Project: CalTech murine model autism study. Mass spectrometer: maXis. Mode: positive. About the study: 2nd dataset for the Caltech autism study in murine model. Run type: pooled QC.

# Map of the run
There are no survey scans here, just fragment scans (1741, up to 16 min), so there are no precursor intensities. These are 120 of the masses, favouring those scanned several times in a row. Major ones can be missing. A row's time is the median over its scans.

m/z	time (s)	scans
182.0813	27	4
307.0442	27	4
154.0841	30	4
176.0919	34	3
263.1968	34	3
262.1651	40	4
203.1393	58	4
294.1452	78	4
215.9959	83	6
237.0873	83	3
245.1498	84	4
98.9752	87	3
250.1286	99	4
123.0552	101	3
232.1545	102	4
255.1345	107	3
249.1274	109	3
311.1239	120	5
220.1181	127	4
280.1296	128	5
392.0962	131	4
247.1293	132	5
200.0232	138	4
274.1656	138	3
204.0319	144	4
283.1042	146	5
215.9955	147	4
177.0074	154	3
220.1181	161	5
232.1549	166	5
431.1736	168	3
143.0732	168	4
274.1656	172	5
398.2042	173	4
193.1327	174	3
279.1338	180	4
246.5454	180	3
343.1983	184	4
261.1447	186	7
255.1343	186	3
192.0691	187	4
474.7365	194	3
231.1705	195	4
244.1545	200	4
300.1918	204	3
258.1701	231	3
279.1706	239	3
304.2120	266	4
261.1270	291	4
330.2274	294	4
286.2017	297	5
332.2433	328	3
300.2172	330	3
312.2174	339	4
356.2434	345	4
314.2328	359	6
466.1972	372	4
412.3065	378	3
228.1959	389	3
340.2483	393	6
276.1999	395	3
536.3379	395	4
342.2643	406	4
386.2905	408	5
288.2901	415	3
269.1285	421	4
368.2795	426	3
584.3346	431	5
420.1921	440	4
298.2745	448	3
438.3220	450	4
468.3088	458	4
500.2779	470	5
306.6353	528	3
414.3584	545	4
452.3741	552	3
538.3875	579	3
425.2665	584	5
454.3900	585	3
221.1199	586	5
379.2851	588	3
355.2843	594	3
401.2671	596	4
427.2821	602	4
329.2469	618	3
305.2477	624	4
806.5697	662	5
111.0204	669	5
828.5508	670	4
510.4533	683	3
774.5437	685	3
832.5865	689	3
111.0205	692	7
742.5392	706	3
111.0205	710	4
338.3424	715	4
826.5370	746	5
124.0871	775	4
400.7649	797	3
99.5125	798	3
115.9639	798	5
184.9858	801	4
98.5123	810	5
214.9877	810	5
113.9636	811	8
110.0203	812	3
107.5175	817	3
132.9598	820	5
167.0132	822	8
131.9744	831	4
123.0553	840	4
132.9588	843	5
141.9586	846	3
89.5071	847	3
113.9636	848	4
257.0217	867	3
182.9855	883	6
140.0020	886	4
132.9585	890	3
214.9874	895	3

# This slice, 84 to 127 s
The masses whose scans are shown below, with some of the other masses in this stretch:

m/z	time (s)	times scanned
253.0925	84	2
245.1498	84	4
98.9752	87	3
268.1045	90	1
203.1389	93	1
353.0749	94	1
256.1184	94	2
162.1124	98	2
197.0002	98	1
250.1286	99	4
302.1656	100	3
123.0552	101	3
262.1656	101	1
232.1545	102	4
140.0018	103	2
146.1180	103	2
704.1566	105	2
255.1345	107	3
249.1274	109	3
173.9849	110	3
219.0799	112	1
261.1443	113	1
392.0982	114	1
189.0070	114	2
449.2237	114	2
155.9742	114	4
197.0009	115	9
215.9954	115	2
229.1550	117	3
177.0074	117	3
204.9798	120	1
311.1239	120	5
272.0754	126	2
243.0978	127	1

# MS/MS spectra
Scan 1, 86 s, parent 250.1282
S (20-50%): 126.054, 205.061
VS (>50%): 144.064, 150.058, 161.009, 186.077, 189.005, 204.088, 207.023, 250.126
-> Tentative composition C10H20NO6+. A better scan would help confirm this. Much of the strong signal is not assigned to this ion.

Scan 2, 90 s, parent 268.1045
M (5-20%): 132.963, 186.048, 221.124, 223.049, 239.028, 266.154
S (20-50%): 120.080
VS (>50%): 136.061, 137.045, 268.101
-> Mass differences fit C5H8O4 to 136.061.

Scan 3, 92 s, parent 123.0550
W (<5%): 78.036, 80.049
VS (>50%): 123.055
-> Nicotinamide, NC(=O)c1cccnc1; C6H6N2O, [M+H]+. No standard was run.
Ranked candidates for C6H6N2O [M+H]+: Nicotinamide, NC(=O)c1cccnc1: 0.94 | not listed: 0.06
Assigned peaks: 123.055: precursor | 80.049: C5H6N+ (HNCO lost)

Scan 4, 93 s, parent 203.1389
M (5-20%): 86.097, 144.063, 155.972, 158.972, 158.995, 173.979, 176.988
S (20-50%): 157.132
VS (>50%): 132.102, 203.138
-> Ion C9H19N2O3+, likely [M+H]+ of C9H18N2O3; structure open.
Ranked candidates for C9H18N2O3 [M+H]+: Ala-Leu, CC(C)CC(NC(=O)C(C)N)C(=O)O: 0.36 | Ala-Ile, CCC(C)C(NC(=O)C(C)N)C(=O)O: 0.34 | not listed: 0.30
Assigned peaks: 203.138: precursor | 132.102: C6H14NO2+ (C3H5NO lost) | 86.097: C5H12N+ (C4H7NO3 lost)

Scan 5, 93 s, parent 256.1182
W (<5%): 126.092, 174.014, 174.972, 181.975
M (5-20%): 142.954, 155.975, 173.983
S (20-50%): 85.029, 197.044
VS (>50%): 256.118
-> Tentative composition C12H18NO5+.

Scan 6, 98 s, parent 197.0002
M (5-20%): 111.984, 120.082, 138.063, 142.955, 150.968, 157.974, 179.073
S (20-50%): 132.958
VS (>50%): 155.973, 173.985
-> Likely inorganic or metal-containing ion.

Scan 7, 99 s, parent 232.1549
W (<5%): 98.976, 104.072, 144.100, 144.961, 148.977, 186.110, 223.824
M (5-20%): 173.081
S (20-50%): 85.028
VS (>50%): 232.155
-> The ion is C11H22NO4+.
Assigned peaks: 232.155: precursor | 173.081: C8H13O4+ (C3H9N lost) | 85.028: C4H5O2+ (C7H17NO2 lost)

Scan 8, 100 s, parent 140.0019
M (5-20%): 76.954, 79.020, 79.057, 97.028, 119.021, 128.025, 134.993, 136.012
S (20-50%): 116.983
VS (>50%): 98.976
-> Tentative composition C2H6NO4S+. A better scan would help confirm this.

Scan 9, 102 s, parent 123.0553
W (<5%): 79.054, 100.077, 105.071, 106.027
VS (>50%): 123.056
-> Ion C6H7N2O+, likely [M+H]+ of C6H6N2O; structure open.

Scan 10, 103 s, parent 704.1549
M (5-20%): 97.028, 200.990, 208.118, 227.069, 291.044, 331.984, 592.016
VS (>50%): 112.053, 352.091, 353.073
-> Precursor ion composition C29H33F2NO15P+; no structure assigned.
Assigned peaks: 227.069: C7H16O6P+ | 208.118: C8H18NO5+ | 97.028: C5H5O2+

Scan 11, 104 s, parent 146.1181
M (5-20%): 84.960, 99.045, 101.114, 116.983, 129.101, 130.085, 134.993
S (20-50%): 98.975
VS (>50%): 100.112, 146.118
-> Tentative composition C7H16NO2+.

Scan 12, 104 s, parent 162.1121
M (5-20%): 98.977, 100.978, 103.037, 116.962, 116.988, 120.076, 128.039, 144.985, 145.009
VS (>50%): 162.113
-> Likely inorganic or metal-containing ion. A better scan would help confirm this.

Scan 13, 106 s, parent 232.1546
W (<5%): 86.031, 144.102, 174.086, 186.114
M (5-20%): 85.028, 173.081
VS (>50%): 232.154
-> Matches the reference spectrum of CAR 4:0: C11H21NO4, ion [M+H]+.
Assigned peaks: 232.154: precursor | 173.081: C8H13O4+ (C3H9N lost) | 144.102: C7H14NO2+ (C4H8O2 lost) | 85.028: C4H5O2+ (C7H17NO2 lost)

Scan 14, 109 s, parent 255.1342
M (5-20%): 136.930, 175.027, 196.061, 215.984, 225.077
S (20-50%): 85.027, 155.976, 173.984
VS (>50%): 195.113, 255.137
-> Mass differences fit C3H9N to 196.061, C2H4O2 to 195.113.

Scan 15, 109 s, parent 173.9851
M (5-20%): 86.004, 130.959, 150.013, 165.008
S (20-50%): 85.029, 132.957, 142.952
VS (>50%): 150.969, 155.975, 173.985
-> Tentative composition C5H4NO4S+. A better scan would help confirm this.

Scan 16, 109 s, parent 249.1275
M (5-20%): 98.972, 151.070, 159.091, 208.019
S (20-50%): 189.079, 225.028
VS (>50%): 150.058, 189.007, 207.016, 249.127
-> Not annotated.

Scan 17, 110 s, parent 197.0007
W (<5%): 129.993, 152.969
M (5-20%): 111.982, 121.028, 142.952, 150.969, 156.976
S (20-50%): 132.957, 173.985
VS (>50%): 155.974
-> Likely inorganic or metal-containing ion.

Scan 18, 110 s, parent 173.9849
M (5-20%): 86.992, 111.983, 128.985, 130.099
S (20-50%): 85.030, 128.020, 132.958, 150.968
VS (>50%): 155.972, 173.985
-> Tentative composition C5H4NO4S+. A better scan would help confirm this.

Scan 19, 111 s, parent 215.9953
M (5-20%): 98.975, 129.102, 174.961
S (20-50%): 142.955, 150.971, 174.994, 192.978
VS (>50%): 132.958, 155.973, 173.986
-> Likely inorganic or metal-containing ion.

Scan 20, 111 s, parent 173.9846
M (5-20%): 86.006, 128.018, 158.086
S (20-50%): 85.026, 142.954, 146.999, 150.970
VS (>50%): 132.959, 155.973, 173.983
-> Likely inorganic or metal-containing ion. A better scan would help confirm this.

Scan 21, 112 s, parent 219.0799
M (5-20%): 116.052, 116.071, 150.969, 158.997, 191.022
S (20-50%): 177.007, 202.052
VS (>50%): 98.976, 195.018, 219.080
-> Tentative composition C8H15N2O3S+. This spectrum alone may not be enough to confirm it.

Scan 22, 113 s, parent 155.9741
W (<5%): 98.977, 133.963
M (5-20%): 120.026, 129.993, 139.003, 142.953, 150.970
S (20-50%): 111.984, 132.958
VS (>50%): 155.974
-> Likely inorganic or metal-containing ion.

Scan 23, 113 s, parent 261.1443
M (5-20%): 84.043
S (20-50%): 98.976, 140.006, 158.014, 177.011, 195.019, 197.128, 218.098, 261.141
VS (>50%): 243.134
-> The ion is C11H21N2O5+. A better scan would help confirm this. Much of the strong signal is not assigned to this ion.

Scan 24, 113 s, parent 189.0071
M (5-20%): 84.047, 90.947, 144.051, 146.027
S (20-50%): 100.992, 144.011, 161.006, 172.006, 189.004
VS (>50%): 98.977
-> Tentative composition C6H6ClN2O3+. A better scan would help confirm this. Much of the strong signal is not assigned to this ion.

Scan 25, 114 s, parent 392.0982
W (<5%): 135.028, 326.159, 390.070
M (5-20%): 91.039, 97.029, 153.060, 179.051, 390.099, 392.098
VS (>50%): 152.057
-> Small ions: 97.029 C5H5O2+, 91.039 C3H7O3+.

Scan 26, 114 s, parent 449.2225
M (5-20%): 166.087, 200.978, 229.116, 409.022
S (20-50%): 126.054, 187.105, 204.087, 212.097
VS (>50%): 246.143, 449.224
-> The ion is C18H33N4O9+. A better scan would help confirm this.

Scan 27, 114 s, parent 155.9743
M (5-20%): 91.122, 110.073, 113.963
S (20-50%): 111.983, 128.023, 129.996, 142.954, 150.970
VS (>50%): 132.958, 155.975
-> Likely inorganic or metal-containing ion.

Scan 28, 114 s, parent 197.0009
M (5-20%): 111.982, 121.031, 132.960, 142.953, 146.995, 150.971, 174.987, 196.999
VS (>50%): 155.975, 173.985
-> Likely inorganic or metal-containing ion.

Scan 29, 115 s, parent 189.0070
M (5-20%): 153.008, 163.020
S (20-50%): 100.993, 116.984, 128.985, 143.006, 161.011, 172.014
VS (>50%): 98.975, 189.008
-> Mass differences fit CO to 161.011, C2H4O2 to 128.985.

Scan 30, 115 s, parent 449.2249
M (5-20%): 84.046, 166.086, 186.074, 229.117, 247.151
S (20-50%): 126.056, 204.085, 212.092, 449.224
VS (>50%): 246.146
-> Ion C18H33N4O9+, likely [M+H]+ of C18H32N4O9; structure open.
Ranked candidates for C18H32N4O9 [M+H]+: CCC(C)C(NC(=O)C(N)CC(=O)NC1OC(CO)C(O)C(O)C1NC(C)=O)C(=O)O (in silico): 0.06 | CC(=O)NC1C(NC(=O)CC(NC(=O)C(N)CC(C)C)C(=O)O)OC(CO)C(O)C1O (in silico): 0.05 | CC(=O)NC1C(NC(=O)CC(N)C(=O)NC(CC(C)C)C(=O)O)OC(CO)C(O)C1O (in silico): 0.03 | not listed: 0.86
Assigned peaks: 449.224: precursor | 246.146: C10H20N3O4+ | 212.092: C10H14NO4+ | 186.074: C6H10N4O3+• | 166.086: C9H12NO2+ | 126.056: C6H8NO2+

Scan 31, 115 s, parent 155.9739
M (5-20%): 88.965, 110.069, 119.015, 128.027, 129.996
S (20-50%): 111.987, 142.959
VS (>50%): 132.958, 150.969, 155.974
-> Likely inorganic or metal-containing ion.

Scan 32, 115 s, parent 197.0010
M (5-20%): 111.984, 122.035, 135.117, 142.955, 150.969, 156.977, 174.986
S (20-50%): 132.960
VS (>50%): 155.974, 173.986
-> Likely inorganic or metal-containing ion.

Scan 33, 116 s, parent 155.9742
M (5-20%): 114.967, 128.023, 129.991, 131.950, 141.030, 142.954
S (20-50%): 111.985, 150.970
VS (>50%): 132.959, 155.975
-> Likely inorganic or metal-containing ion.

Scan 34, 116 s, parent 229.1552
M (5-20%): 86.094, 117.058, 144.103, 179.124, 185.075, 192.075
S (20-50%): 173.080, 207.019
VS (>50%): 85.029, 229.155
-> Ion C11H21N2O3+, likely [M+H]+ of C11H20N2O3; structure open. Likely class: Carboxylic acids and derivatives. A better scan would help confirm this.
Ranked candidates for C11H20N2O3 [M+H]+: H-Ile-Pro-OH, CCC(C)C(N)C(=O)N1CCCC1C(=O)O: 0.26 | Leucylproline, CC(C)CC(N)C(=O)N1CCCC1C(=O)O: 0.15 | not listed: 0.59
Assigned peaks: 229.155: precursor | 144.103: C7H14NO2+ (C4H7NO lost) | 117.058: C8H7N+• | 85.029: C4H5O2+ (C7H16N2O lost)

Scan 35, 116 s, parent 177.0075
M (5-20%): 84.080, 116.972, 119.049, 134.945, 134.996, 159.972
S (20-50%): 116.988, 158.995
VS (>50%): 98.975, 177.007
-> Likely inorganic or metal-containing ion. A better scan would help confirm this.

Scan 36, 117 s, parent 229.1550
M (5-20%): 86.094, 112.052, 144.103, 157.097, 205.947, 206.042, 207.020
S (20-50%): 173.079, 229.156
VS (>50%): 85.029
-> Tentative composition C11H21N2O3+.
Assigned peaks: 229.156: precursor | 157.097: C7H13N2O2+ (C4H8O lost) | 85.029: C4H5O2+ (C7H16N2O lost)

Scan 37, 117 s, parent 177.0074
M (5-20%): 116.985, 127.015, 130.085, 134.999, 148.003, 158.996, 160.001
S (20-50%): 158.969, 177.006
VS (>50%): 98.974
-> Likely inorganic or metal-containing ion. A better scan would help confirm this.

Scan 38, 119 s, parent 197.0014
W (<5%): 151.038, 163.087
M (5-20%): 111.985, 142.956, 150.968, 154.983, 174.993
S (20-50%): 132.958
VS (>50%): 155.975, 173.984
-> Likely inorganic or metal-containing ion.

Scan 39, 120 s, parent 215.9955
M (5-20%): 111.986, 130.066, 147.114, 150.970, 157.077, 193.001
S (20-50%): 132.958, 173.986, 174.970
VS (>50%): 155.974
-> Likely inorganic or metal-containing ion. A better scan would help confirm this.

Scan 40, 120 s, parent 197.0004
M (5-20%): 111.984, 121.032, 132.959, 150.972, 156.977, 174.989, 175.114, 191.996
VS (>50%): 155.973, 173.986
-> Likely inorganic or metal-containing ion.

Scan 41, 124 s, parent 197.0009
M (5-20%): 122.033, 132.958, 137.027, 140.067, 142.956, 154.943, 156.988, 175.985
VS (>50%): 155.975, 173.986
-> Likely inorganic or metal-containing ion.

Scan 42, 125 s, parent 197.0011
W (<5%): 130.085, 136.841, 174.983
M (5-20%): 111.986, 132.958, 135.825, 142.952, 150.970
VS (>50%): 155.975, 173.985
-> Likely inorganic or metal-containing ion.

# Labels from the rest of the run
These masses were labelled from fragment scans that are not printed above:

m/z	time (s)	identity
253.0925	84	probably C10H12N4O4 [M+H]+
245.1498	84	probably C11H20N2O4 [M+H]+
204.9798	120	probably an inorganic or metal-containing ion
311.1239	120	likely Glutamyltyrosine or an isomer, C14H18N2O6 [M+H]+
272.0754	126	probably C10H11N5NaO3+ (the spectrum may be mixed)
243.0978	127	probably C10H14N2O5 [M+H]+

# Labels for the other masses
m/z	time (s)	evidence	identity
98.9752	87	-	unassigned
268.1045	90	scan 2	unassigned
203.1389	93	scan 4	probably C9H18N2O3 [M+H]+
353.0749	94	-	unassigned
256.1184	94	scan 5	tentatively C12H18NO5+
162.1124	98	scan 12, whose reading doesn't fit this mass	unassigned
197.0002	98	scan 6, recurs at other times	probably an inorganic or metal-containing ion (perhaps background, or a peak's tail)
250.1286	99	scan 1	tentatively C10H20NO6+ (the spectrum may be mixed)
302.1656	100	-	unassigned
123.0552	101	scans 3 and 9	Nicotinamide, C6H6N2O [M+H]+
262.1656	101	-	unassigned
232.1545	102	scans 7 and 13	putatively CAR 4:0, C11H21NO4 [M+H]+
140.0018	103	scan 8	tentatively C2H6NO4S+
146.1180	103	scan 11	tentatively C7H16NO2+
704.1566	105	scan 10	C29H33F2NO15P+
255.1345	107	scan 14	unassigned
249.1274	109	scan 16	unassigned
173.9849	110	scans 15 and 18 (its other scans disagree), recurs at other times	tentatively C5H4NO4S+ (perhaps background, or a peak's tail)
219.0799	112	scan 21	tentatively C8H15N2O3S+
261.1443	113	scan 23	probably C11H21N2O5+ (the spectrum may be mixed)
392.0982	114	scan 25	unassigned
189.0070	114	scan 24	tentatively C6H6ClN2O3+ (the spectrum may be mixed)
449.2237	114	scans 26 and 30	probably C18H32N4O9 [M+H]+
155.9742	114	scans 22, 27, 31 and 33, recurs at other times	probably an inorganic or metal-containing ion (perhaps background, or a peak's tail)
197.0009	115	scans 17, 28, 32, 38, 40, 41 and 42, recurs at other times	probably an inorganic or metal-containing ion (perhaps background, or a peak's tail)
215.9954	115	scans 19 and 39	probably an inorganic or metal-containing ion
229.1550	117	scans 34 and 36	probably C11H20N2O3 [M+H]+
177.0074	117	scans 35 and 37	probably an inorganic or metal-containing ion